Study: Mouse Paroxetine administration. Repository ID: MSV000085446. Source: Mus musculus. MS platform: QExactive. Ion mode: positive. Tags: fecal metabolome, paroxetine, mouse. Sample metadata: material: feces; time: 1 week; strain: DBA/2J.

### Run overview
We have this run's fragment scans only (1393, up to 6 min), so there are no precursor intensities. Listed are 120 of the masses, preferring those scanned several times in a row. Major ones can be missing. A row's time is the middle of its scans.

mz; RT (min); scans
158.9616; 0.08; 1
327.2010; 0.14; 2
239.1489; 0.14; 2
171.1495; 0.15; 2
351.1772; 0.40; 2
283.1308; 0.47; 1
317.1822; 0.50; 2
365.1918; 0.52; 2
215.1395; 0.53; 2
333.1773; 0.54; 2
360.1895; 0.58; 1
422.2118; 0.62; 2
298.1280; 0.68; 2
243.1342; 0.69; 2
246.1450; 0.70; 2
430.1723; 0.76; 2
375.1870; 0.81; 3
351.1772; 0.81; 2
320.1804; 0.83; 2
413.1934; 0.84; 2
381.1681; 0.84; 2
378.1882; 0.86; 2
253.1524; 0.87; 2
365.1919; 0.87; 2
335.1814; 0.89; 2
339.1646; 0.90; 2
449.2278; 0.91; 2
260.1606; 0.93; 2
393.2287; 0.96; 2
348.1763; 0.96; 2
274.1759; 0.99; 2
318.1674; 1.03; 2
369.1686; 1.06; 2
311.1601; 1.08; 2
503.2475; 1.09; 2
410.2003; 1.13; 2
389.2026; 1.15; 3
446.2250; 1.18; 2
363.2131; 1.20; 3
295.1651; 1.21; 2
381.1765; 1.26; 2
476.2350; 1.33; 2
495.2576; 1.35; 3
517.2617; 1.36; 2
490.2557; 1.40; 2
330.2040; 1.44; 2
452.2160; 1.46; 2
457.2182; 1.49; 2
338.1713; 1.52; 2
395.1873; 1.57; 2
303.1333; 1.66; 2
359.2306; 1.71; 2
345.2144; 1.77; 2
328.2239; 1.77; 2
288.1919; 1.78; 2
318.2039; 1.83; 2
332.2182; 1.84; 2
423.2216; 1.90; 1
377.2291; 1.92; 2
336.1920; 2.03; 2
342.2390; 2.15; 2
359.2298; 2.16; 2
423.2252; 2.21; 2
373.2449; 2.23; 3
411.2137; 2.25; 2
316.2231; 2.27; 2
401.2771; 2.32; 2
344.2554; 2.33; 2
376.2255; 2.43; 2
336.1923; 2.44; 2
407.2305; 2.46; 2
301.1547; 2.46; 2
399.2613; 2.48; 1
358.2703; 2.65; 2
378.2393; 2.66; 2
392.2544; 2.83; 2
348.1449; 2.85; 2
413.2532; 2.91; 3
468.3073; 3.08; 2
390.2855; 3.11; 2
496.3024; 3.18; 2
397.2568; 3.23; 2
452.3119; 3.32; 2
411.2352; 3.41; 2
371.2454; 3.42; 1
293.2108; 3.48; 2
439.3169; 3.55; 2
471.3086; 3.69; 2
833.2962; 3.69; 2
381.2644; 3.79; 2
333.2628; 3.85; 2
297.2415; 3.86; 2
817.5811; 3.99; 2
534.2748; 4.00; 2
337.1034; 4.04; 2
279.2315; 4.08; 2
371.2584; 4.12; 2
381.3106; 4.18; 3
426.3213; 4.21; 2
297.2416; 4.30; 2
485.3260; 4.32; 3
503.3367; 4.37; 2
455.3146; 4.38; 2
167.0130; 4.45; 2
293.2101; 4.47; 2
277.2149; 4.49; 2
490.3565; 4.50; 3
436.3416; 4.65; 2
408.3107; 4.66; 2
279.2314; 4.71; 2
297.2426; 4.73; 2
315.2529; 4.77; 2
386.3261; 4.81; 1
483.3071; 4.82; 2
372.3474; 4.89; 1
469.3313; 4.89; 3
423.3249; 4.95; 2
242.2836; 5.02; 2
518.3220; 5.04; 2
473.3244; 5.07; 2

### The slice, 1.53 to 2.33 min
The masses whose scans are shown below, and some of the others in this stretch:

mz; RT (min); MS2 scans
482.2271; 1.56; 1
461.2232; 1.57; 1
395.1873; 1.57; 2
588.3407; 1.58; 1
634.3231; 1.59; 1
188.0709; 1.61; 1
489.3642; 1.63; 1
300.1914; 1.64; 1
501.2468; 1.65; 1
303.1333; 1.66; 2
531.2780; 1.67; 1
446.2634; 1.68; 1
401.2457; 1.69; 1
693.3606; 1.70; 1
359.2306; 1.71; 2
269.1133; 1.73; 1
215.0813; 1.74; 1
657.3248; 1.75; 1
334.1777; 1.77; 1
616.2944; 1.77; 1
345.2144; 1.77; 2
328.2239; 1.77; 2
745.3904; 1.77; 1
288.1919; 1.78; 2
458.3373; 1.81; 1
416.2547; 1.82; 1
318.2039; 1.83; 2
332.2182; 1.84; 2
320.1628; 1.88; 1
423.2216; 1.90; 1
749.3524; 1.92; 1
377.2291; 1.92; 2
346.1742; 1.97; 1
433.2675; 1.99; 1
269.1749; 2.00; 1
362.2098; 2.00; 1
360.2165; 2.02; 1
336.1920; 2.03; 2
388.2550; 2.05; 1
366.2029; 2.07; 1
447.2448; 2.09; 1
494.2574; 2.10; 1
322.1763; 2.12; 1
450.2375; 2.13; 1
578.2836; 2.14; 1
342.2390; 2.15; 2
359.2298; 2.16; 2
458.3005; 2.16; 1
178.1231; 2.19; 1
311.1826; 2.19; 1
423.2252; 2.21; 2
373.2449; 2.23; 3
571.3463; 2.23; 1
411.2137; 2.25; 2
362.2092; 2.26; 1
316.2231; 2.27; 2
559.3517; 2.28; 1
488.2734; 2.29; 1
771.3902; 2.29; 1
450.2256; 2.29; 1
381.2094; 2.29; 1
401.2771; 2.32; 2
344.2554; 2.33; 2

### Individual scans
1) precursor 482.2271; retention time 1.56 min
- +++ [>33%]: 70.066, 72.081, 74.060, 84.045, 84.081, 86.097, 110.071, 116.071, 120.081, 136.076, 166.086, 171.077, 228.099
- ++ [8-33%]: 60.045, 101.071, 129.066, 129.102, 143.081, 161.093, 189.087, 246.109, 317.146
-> Low-mass fragments fit 143.081 C6H11N2O2+, 129.066 C5H9N2O2+, 116.071 C5H10NO2+, 101.071 C4H9N2O+, 86.097 C5H12N+, 84.081 C5H10N+, 84.045 C4H6NO+, 74.060 C3H8NO+, 72.081 C4H10N+, 70.066 C4H8N+, 60.045 C2H6NO+.

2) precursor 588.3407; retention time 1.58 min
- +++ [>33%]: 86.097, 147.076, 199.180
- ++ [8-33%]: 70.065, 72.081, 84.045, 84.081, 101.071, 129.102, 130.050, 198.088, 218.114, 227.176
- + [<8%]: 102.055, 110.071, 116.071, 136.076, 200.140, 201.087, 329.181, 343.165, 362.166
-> Low-mass fragments fit 147.076 C5H11N2O3+, 130.050 C5H8NO3+, 116.071 C5H10NO2+, 110.071 C5H8N3+, 102.055 C4H8NO2+, 101.071 C4H9N2O+, 86.097 C5H12N+, 84.081 C5H10N+, 84.045 C4H6NO+, 72.081 C4H10N+, 70.065 C4H8N+.

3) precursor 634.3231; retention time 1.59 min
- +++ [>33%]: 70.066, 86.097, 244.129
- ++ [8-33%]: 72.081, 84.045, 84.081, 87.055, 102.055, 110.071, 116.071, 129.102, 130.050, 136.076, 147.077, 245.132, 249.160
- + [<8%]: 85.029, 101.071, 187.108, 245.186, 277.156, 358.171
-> Low-mass fragments fit 147.077 C5H11N2O3+, 130.050 C5H8NO3+, 116.071 C5H10NO2+, 102.055 C4H8NO2+, 87.055 C3H7N2O+, 86.097 C5H12N+, 84.081 C5H10N+, 84.045 C4H6NO+, 72.081 C4H10N+, 70.066 C4H8N+.

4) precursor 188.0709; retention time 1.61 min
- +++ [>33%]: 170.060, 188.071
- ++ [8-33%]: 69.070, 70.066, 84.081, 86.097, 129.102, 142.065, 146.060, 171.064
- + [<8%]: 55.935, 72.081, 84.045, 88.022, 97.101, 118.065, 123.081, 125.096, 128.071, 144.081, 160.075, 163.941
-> Composition C11H10NO2+; not identified further.
Assigned peaks:
- 84.045 C4H6NO+
- 142.065 C10H8N+ (loss of CH2O2)
- 146.060 C9H8NO+ (loss of C2H2O)
- 160.075 C10H10NO+ (loss of CO)
- 170.060 C11H8NO+ (loss of H2O)
- 188.071 C11H10NO2+ (precursor)

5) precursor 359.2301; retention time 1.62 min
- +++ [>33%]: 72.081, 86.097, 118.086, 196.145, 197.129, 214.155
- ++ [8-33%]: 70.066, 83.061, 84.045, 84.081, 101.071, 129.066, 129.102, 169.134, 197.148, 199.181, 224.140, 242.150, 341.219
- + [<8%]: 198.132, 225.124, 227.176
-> C16H31N4O5+; most likely C16H30N4O5 as [M+H]+. No structure assigned.
Assigned peaks:
- 70.066 C4H8N+
- 72.081 C4H10N+
- 83.061 C4H7N2+
- 84.045 C4H6NO+
- 84.081 C5H10N+
- 86.097 C5H12N+
- 101.071 C4H9N2O+
- 118.086 C5H12NO2+
- 129.066 C5H9N2O2+
- 169.134 C9H17N2O+
- 196.145 C10H18N3O+
- 197.129 C10H17N2O2+
- 199.181 C11H23N2O+
- 214.155 C10H20N3O2+
- 224.140 C11H18N3O2+
- 225.124 C11H17N2O3+
- 227.176 C12H23N2O2+
- 242.150 C11H20N3O3+
- 341.219 C16H29N4O4+ (loss of H2O)
Possible structures for C16H30N4O5 [M+H]+ (probability):
- Gln-Leu-Val, CC(C)CC(NC(=O)C(N)CCC(N)=O)C(=O)NC(C(=O)O)C(C)C 12%
- Gln-Ile-Val, CCC(C)C(NC(=O)C(N)CCC(N)=O)C(=O)NC(C(=O)O)C(C)C 8%
- not listed 80%

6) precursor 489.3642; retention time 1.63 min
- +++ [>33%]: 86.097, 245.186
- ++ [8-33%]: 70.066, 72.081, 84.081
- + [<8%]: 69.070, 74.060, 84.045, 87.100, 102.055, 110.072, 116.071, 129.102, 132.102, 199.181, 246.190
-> Composition C24H49N4O6+; not identified further. Class: Carboxylic acids and derivatives.
Assigned peaks:
- 70.066 C4H8N+
- 72.081 C4H10N+
- 84.081 C5H10N+
- 86.097 C5H12N+
- 132.102 C6H14NO2+
- 245.186 C12H25N2O3+
Possible structures for C12H24N2O3 [2M+H]+ (probability):
- H-Leu-Ile-OH, CCC(C)C(NC(=O)C(N)CC(C)C)C(=O)O 27%
- Leucylleucine, CC(C)CC(N)C(=O)NC(CC(C)C)C(=O)O 13%
- Isoleucylisoleucine, CCC(C)C(N)C(=O)NC(C(=O)O)C(C)CC 11%
- H-Ile-Leu-OH, CCC(C)C(N)C(=O)NC(CC(C)C)C(=O)O 9%
- not listed 40%

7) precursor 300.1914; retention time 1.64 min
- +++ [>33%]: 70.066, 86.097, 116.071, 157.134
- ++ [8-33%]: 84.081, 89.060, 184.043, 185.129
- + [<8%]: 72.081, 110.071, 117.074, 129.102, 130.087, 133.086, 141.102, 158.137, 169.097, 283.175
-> C14H26N3O4+; most likely C14H25N3O4 as [M+H]+. No structure assigned. Class: Carboxylic acids and derivatives.
Assigned peaks:
- 70.066 C4H8N+
- 72.081 C4H10N+
- 84.081 C5H10N+
- 86.097 C5H12N+
- 110.071 C5H8N3+
- 116.071 C5H10NO2+
- 141.102 C7H13N2O+
- 157.134 C8H17N2O+
- 169.097 C8H13N2O2+
- 185.129 C9H17N2O2+
Possible structures for C14H25N3O4 [M+H]+ (probability):
- Ala-Ile-Pro, CCC(C)C(NC(=O)C(C)N)C(=O)N1CCCC1C(=O)O 50%
- Ala-Leu-Pro, CC(C)CC(NC(=O)C(C)N)C(=O)N1CCCC1C(=O)O 4%
- Leu-Ala-Pro, CC(C)CC(N)C(=O)NC(C)C(=O)N1CCCC1C(=O)O 3%
- not listed 43%

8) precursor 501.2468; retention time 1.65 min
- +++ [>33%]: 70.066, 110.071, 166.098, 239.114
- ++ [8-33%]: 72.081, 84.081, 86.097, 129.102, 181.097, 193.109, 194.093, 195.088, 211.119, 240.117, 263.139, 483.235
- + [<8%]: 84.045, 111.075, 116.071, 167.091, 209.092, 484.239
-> C24H33N6O6+; most likely C24H32N6O6 as [M+H]+. No structure assigned. Class: Polypeptides.
Assigned peaks:
- 70.066 C4H8N+
- 72.081 C4H10N+
- 84.045 C4H6NO+
- 84.081 C5H10N+
- 86.097 C5H12N+
- 110.071 C5H8N3+
- 116.071 C5H10NO2+
- 166.098 C8H12N3O+
- 167.091 C6H15O5+
- 181.097 C9H13N2O2+
- 193.109 C9H13N4O+
- 194.093 C9H12N3O2+
- 195.088 C8H11N4O2+
- 209.092 C10H13N2O3+
- 211.119 C9H15N4O2+
- 239.114 C10H15N4O3+
- 263.139 C14H19N2O3+
- 483.235 C24H31N6O5+ (loss of H2O)
Possible structures for C24H32N6O6 [M+H]+ (probability):
- CC(O)C(NC(=O)C(N)Cc1cnc[nH]1)C(=O)N1CCCC1C(=O)NC(Cc1ccccc1)C(=O)O (in silico) 21%
- not listed 79%

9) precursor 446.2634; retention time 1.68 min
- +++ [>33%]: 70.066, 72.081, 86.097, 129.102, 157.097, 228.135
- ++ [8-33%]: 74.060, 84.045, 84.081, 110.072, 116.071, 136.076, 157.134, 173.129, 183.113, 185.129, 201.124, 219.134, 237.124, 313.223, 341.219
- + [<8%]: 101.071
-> C19H36N5O7+; most likely C19H35N5O7 as [M+H]+. No structure assigned.
Assigned peaks:
- 70.066 C4H8N+
- 72.081 C4H10N+
- 74.060 C3H8NO+
- 84.045 C4H6NO+
- 84.081 C5H10N+
- 86.097 C5H12N+
- 101.071 C4H9N2O+
- 110.072 C5H8N3+
- 116.071 C5H10NO2+
- 136.076 C8H10NO+
- 157.097 C7H13N2O2+
- 157.134 C8H17N2O+
- 173.129 C8H17N2O2+
- 183.113 C9H15N2O2+
- 185.129 C9H17N2O2+
- 201.124 C9H17N2O3+
- 219.134 C9H19N2O4+
- 228.135 C10H18N3O3+
- 237.124 C12H17N2O3+
- 313.223 C15H29N4O3+
- 341.219 C16H29N4O4+

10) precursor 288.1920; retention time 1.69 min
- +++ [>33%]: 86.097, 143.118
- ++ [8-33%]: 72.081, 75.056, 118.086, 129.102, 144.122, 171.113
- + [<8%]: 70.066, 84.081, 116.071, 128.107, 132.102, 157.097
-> C13H26N3O4+; most likely C13H25N3O4 as [M+H]+. No structure assigned.
Assigned peaks:
- 70.066 C4H8N+
- 72.081 C4H10N+
- 75.056 C2H7N2O+
- 84.081 C5H10N+
- 86.097 C5H12N+
- 116.071 C5H10NO2+
- 118.086 C5H12NO2+
- 128.107 C7H14NO+
- 132.102 C6H14NO2+
- 143.118 C7H15N2O+
- 157.097 C7H13N2O2+
- 171.113 C8H15N2O2+
Possible structures for C13H25N3O4 [M+H]+ (probability):
- Gly-Ile-Val, CCC(C)C(NC(=O)CN)C(=O)NC(C(=O)O)C(C)C 23%
- Gly-Leu-Val, CC(C)CC(NC(=O)CN)C(=O)NC(C(=O)O)C(C)C 7%
- not listed 70%

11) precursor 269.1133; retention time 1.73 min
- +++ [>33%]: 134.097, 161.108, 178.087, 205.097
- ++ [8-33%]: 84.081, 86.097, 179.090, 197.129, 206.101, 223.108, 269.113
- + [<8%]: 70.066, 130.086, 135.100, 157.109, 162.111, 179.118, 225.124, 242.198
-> C12H17N2O5+; most likely C12H16N2O5 as [M+H]+. No structure assigned. Class: Carboxylic acids and derivatives.
Assigned peaks:
- 70.066 C4H8N+
- 84.081 C5H10N+
- 86.097 C5H12N+
- 130.086 C6H12NO2+
- 134.097 C9H12N+
- 161.108 C10H13N2+
- 178.087 C10H12NO2+ (loss of C2H5NO3)
- 179.118 C10H15N2O+ (loss of C2H2O4)
- 197.129 C10H17N2O2+ (loss of C2O3)
- 205.097 C11H13N2O2+ (loss of CH2O2 + H2O)
- 223.108 C11H15N2O3+ (loss of CH2O2)
- 225.124 C11H17N2O3+ (loss of CO2)
- 269.113 C12H17N2O5+ (precursor)
Possible structures for C12H16N2O5 [M+H]+ (probability):
- NC(CCCCn1c(C=O)ccc1C(=O)O)C(=O)O (in silico) 18%
- not listed 82%

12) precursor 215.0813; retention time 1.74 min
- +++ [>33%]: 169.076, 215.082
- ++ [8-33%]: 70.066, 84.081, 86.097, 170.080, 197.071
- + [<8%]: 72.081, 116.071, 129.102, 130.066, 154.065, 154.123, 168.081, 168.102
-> C12H11N2O2+; most likely C12H10N2O2 as [M+H]+. No structure assigned.
Assigned peaks:
- 130.066 C9H8N+ (loss of C3H3NO2)
- 154.065 C11H8N+ (loss of CH3NO2)
- 169.076 C11H9N2+ (loss of CH2O2)
- 197.071 C12H9N2O+ (loss of H2O)
- 215.082 C12H11N2O2+ (precursor)
Possible structures for C12H10N2O2 [M+H]+ (probability):
- 4,9-dihydro-3H-pyrido[3,4-b]indole-3-carboxylic acid, O=C(O)C1Cc2c([nH]c3ccccc23)C=N1 48%
- not listed 52%

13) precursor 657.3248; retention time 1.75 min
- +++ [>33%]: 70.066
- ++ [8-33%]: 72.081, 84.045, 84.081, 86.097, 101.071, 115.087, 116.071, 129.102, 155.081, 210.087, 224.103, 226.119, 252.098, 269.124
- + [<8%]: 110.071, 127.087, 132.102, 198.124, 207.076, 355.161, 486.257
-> C27H45N8O11+; most likely C27H44N8O11 as [M+H]+. No structure assigned. Class: Polypeptides.
Assigned peaks:
- 70.066 C4H8N+
- 72.081 C4H10N+
- 84.045 C4H6NO+
- 84.081 C5H10N+
- 86.097 C5H12N+
- 101.071 C4H9N2O+
- 110.071 C5H8N3+
- 115.087 C5H11N2O+
- 116.071 C5H10NO2+
- 127.087 C6H11N2O+
- 132.102 C6H14NO2+
- 155.081 C7H11N2O2+
- 198.124 C9H16N3O2+
- 207.076 C10H11N2O3+
- 210.087 C9H12N3O3+
- 224.103 C10H14N3O3+
- 226.119 C10H16N3O3+
- 252.098 C11H14N3O4+
- 486.257 C21H36N5O8+

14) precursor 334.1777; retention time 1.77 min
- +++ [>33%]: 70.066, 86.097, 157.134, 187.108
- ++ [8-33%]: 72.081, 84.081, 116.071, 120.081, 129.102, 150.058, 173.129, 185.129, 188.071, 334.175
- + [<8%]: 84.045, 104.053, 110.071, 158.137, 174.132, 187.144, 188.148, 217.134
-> C14H28N3O4S+; most likely C14H27N3O4S as [M+H]+. No structure assigned.
Assigned peaks:
- 70.066 C4H8N+
- 72.081 C4H10N+
- 84.045 C4H6NO+
- 84.081 C5H10N+
- 86.097 C5H12N+
- 104.053 C4H10NS+
- 110.071 C5H8N3+
- 116.071 C5H10NO2+
- 150.058 C5H12NO2S+
- 157.134 C8H17N2O+
- 173.129 C8H17N2O2+
- 174.132 C9H20NS+
- 185.129 C9H17N2O2+
- 187.108 C8H15N2O3+
- 187.144 C9H19N2O2+
- 188.148 C10H22NS+
- 217.134 C13H17N2O+

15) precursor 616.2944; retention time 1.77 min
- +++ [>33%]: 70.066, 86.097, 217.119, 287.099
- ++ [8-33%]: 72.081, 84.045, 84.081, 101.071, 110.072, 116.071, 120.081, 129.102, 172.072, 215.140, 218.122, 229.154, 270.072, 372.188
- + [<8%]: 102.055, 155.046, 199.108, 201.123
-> C25H42N7O11+; most likely C25H41N7O11 as [M+H]+. No structure assigned. Class: Peptidomimetics.
Assigned peaks:
- 70.066 C4H8N+
- 72.081 C4H10N+
- 84.045 C4H6NO+
- 84.081 C5H10N+
- 86.097 C5H12N+
- 101.071 C4H9N2O+
- 102.055 C4H8NO2+
- 110.072 C5H8N3+
- 116.071 C5H10NO2+
- 155.046 C6H7N2O3+
- 172.072 C6H10N3O3+
- 199.108 C9H15N2O3+
- 201.123 C9H17N2O3+
- 215.140 C10H19N2O3+
- 229.154 C11H21N2O3+

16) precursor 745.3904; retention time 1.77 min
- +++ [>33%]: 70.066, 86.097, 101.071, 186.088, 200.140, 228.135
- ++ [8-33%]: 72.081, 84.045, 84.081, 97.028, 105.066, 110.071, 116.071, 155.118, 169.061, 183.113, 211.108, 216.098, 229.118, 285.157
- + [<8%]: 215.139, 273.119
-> Formula only (level 4): ion C27H61N4O19+; adduct uncertain.
Assigned peaks:
- 70.066 C4H8N+
- 72.081 C4H10N+
- 84.045 C4H6NO+
- 84.081 C5H10N+
- 86.097 C5H12N+
- 97.028 C5H5O2+
- 101.071 C4H9N2O+
- 105.066 C3H9N2O2+
- 110.071 C5H8N3+
- 116.071 C5H10NO2+
- 155.118 C8H15N2O+
- 169.061 C7H9N2O3+
- 183.113 C9H15N2O2+
- 186.088 C7H12N3O3+
- 200.140 C9H18N3O2+
- 211.108 C10H15N2O3+
- 215.139 C10H19N2O3+
- 216.098 C8H14N3O4+
- 228.135 C10H18N3O3+
- 229.118 C10H17N2O4+
- 285.157 C12H21N4O4+

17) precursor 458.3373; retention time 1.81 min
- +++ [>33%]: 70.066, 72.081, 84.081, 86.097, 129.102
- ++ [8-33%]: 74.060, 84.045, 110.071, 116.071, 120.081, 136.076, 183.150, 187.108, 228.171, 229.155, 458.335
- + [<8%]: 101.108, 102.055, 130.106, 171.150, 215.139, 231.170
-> C22H44N5O5+; most likely C22H43N5O5 as [M+H]+. No structure assigned.
Assigned peaks:
- 70.066 C4H8N+
- 72.081 C4H10N+
- 74.060 C3H8NO+
- 84.045 C4H6NO+
- 84.081 C5H10N+
- 86.097 C5H12N+
- 101.108 C5H13N2+
- 102.055 C4H8NO2+
- 110.071 C5H8N3+
- 116.071 C5H10NO2+
- 136.076 C8H10NO+
- 171.150 C9H19N2O+
- 183.150 C10H19N2O+
- 187.108 C8H15N2O3+
- 215.139 C10H19N2O3+
- 228.171 C11H22N3O2+
- 229.155 C11H21N2O3+
- 231.170 C11H23N2O3+
- 458.335 C22H44N5O5+ (precursor)
Possible structures for C22H43N5O5 [M+H]+ (probability):
- CC(C)CC(NC(=O)C(NC(=O)C(NC(=O)C(N)CCCCN)C(C)C)C(C)C)C(=O)O (in silico) 6%
- CCC(C)C(NC(=O)C(NC(=O)C(NC(=O)C(N)CCCCN)C(C)C)C(C)C)C(=O)O (in silico) 5%
- not listed 89%

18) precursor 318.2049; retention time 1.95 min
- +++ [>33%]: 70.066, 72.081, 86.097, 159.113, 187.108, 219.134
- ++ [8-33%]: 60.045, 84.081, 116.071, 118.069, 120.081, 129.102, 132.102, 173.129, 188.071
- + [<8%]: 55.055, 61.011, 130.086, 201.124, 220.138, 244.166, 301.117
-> C14H28N3O5+; most likely C14H27N3O5 as [M+H]+. No structure assigned. Class: Polypeptides.
Assigned peaks:
- 55.055 C4H7+
- 60.045 C2H6NO+
- 70.066 C4H8N+
- 72.081 C4H10N+
- 84.081 C5H10N+
- 86.097 C5H12N+
- 116.071 C5H10NO2+
- 130.086 C6H12NO2+
- 132.102 C6H14NO2+
- 159.113 C7H15N2O2+
- 173.129 C8H17N2O2+
- 187.108 C8H15N2O3+
- 201.124 C9H17N2O3+
- 219.134 C9H19N2O4+ (loss of C5H9NO)
- 244.166 C11H22N3O3+ (loss of C3H6O2)
Possible structures for C14H27N3O5 [M+H]+ (probability):
- Val-Ser-Ile, CCC(C)C(NC(=O)C(CO)NC(=O)C(N)C(C)C)C(=O)O 20%
- Val-Ser-Leu, CC(C)CC(NC(=O)C(CO)NC(=O)C(N)C(C)C)C(=O)O 4%
- not listed 76%

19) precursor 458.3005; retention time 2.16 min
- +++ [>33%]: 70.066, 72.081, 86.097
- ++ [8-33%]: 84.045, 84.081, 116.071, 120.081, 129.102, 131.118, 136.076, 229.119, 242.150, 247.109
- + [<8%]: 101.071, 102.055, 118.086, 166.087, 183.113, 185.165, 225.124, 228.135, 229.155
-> Best ion formula, uncertain: C21H40N5O6+. A better scan would help confirm this.
Assigned peaks:
- 70.066 C4H8N+
- 72.081 C4H10N+
- 84.045 C4H6NO+
- 84.081 C5H10N+
- 86.097 C5H12N+
- 101.071 C4H9N2O+
- 102.055 C4H8NO2+
- 116.071 C5H10NO2+
- 118.086 C5H12NO2+
- 131.118 C6H15N2O+
- 136.076 C8H10NO+
- 166.087 C9H12NO2+
- 183.113 C9H15N2O2+
- 185.165 C10H21N2O+
- 225.124 C11H17N2O3+
- 228.135 C10H18N3O3+
- 229.119 C10H17N2O4+
- 229.155 C11H21N2O3+
- 242.150 C11H20N3O3+
- 247.109 C16H13N3+•

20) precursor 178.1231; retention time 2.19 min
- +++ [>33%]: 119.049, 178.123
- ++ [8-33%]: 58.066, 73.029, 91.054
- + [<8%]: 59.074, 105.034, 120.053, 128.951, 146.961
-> Composition C11H16NO+; not identified further.
Assigned peaks:
- 58.066 C3H8N+
- 91.054 C7H7+ (loss of C4H9NO)
- 105.034 C7H5O+ (loss of C4H11N)
- 119.049 C8H7O+ (loss of C3H9N)
- 178.123 C11H16NO+ (precursor)
Possible structures for C11H16NO [M]+ (probability):
- (3-formylphenyl)methyl-trimethylazanium, C[N+](C)(C)Cc1cccc(C=O)c1 34%
- (2-formylphenyl)methyl-trimethylazanium, C[N+](C)(C)Cc1ccccc1C=O 27%
- trimethyl(phenacyl)azanium, C[N+](C)(C)CC(=O)c1ccccc1 16%
- (4-formylphenyl)methyl-trimethylazanium, C[N+](C)(C)Cc1ccc(C=O)cc1 4%
- not listed 19%

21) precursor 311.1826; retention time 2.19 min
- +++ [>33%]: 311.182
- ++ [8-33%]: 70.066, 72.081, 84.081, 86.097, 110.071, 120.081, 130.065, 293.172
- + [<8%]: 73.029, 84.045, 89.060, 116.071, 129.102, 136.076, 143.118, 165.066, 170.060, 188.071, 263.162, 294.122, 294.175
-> Mass differences fit H2O to 293.172. Candidate ion formulas, none certain: C13H23N6O3+ 0.84. Top candidate: [M+H]+ of C13H22N6O3. If C13H23N6O3+: assigned ions: 293.172 C13H21N6O2+, 263.162 C12H19N6O+, 165.066 C8H9N2O2+, 143.118 C7H15N2O+, 136.076 C8H10NO+, 130.065 C9H8N+, 116.071 C5H10NO2+, 110.071 C5H8N3+, 86.097 C5H12N+, 84.081 C5H10N+, 84.045 C4H6NO+, 73.029 C3H5O2+, 72.081 C4H10N+, 70.066 C4H8N+.

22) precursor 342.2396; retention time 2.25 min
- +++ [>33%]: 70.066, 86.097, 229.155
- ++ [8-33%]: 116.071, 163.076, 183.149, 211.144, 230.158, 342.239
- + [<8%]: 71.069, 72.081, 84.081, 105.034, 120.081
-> Level 2: diprotin A | C17H31N3O4 | [M+H]+ | CCC(C)C(N)C(=O)N1CCCC1C(=O)NC(C(=O)O)C(C)CC Regioisomers cannot be ruled out by MS2. (Carboxylic acids and derivatives).
Assigned peaks:
- 70.066 C4H8N+
- 72.081 C4H10N+
- 84.081 C5H10N+
- 86.097 C5H12N+
- 105.034 C7H5O+
- 116.071 C5H10NO2+
- 163.076 C10H11O2+
- 183.149 C10H19N2O+
- 211.144 C11H19N2O2+
- 229.155 C11H21N2O3+
- 342.239 C17H32N3O4+ (precursor)

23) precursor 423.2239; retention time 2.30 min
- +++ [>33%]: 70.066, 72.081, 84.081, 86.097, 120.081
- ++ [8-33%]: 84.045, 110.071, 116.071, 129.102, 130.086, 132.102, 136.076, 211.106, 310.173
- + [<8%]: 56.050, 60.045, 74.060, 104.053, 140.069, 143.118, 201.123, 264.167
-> C20H31N4O6+; most likely C20H30N4O6 as [M+H]+. No structure assigned.
Assigned peaks:
- 56.050 C3H6N+
- 60.045 C2H6NO+
- 70.066 C4H8N+
- 72.081 C4H10N+
- 74.060 C3H8NO+
- 84.045 C4H6NO+
- 84.081 C5H10N+
- 86.097 C5H12N+
- 110.071 C5H8N3+
- 116.071 C5H10NO2+
- 130.086 C6H12NO2+
- 132.102 C6H14NO2+
- 136.076 C8H10NO+
- 143.118 C7H15N2O+
- 201.123 C9H17N2O3+

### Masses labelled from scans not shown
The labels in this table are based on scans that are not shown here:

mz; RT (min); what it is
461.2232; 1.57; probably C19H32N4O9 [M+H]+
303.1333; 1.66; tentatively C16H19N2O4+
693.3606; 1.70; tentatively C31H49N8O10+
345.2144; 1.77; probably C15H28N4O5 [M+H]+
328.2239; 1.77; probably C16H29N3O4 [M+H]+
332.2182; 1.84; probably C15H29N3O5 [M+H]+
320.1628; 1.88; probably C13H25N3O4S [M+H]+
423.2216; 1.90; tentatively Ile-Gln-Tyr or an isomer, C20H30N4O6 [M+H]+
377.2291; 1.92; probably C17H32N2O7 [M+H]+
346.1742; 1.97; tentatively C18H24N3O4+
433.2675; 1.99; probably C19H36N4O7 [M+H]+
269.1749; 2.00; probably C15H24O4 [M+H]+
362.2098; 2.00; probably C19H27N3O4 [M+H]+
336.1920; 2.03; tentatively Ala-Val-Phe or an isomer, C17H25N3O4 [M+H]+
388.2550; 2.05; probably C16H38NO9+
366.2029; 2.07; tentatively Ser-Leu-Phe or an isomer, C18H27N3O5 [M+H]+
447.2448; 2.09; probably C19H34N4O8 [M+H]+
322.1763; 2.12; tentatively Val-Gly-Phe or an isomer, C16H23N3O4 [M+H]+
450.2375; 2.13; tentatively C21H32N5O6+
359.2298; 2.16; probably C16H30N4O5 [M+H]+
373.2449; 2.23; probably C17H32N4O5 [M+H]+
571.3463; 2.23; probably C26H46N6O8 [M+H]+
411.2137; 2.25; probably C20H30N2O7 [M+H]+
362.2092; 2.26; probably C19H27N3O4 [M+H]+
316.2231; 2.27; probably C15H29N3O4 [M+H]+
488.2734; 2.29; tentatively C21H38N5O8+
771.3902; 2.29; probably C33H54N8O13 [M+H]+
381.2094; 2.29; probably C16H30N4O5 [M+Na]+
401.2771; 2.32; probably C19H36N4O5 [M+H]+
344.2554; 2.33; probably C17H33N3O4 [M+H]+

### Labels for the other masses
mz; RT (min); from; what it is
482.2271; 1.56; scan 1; unassigned
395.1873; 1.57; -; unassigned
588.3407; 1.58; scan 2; unassigned
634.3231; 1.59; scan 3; unassigned
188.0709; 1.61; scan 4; C11H10NO2+
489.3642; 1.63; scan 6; C24H49N4O6+
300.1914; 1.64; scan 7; probably C14H25N3O4 [M+H]+
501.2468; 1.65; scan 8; probably C24H32N6O6 [M+H]+
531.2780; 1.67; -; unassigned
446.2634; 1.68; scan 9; probably C19H35N5O7 [M+H]+
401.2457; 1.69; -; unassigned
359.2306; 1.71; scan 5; probably C16H30N4O5 [M+H]+
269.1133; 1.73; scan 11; probably C12H16N2O5 [M+H]+
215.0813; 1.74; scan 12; probably C12H10N2O2 [M+H]+
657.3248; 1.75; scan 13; probably C27H44N8O11 [M+H]+
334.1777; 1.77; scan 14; probably C14H27N3O4S [M+H]+
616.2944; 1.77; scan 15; probably C25H41N7O11 [M+H]+
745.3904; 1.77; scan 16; C27H61N4O19+
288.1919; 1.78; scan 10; probably C13H25N3O4 [M+H]+
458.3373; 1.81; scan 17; probably C22H43N5O5 [M+H]+
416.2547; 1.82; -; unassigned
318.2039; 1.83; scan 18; probably C14H27N3O5 [M+H]+
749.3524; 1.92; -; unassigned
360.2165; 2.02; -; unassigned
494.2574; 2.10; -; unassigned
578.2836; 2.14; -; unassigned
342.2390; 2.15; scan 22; putatively diprotin A or an isomer, C17H31N3O4 [M+H]+
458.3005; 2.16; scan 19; tentatively C21H40N5O6+
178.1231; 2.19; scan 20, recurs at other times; C11H16NO+ (perhaps background, or a peak's tail)
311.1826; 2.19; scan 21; unassigned
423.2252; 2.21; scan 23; probably C20H30N4O6 [M+H]+
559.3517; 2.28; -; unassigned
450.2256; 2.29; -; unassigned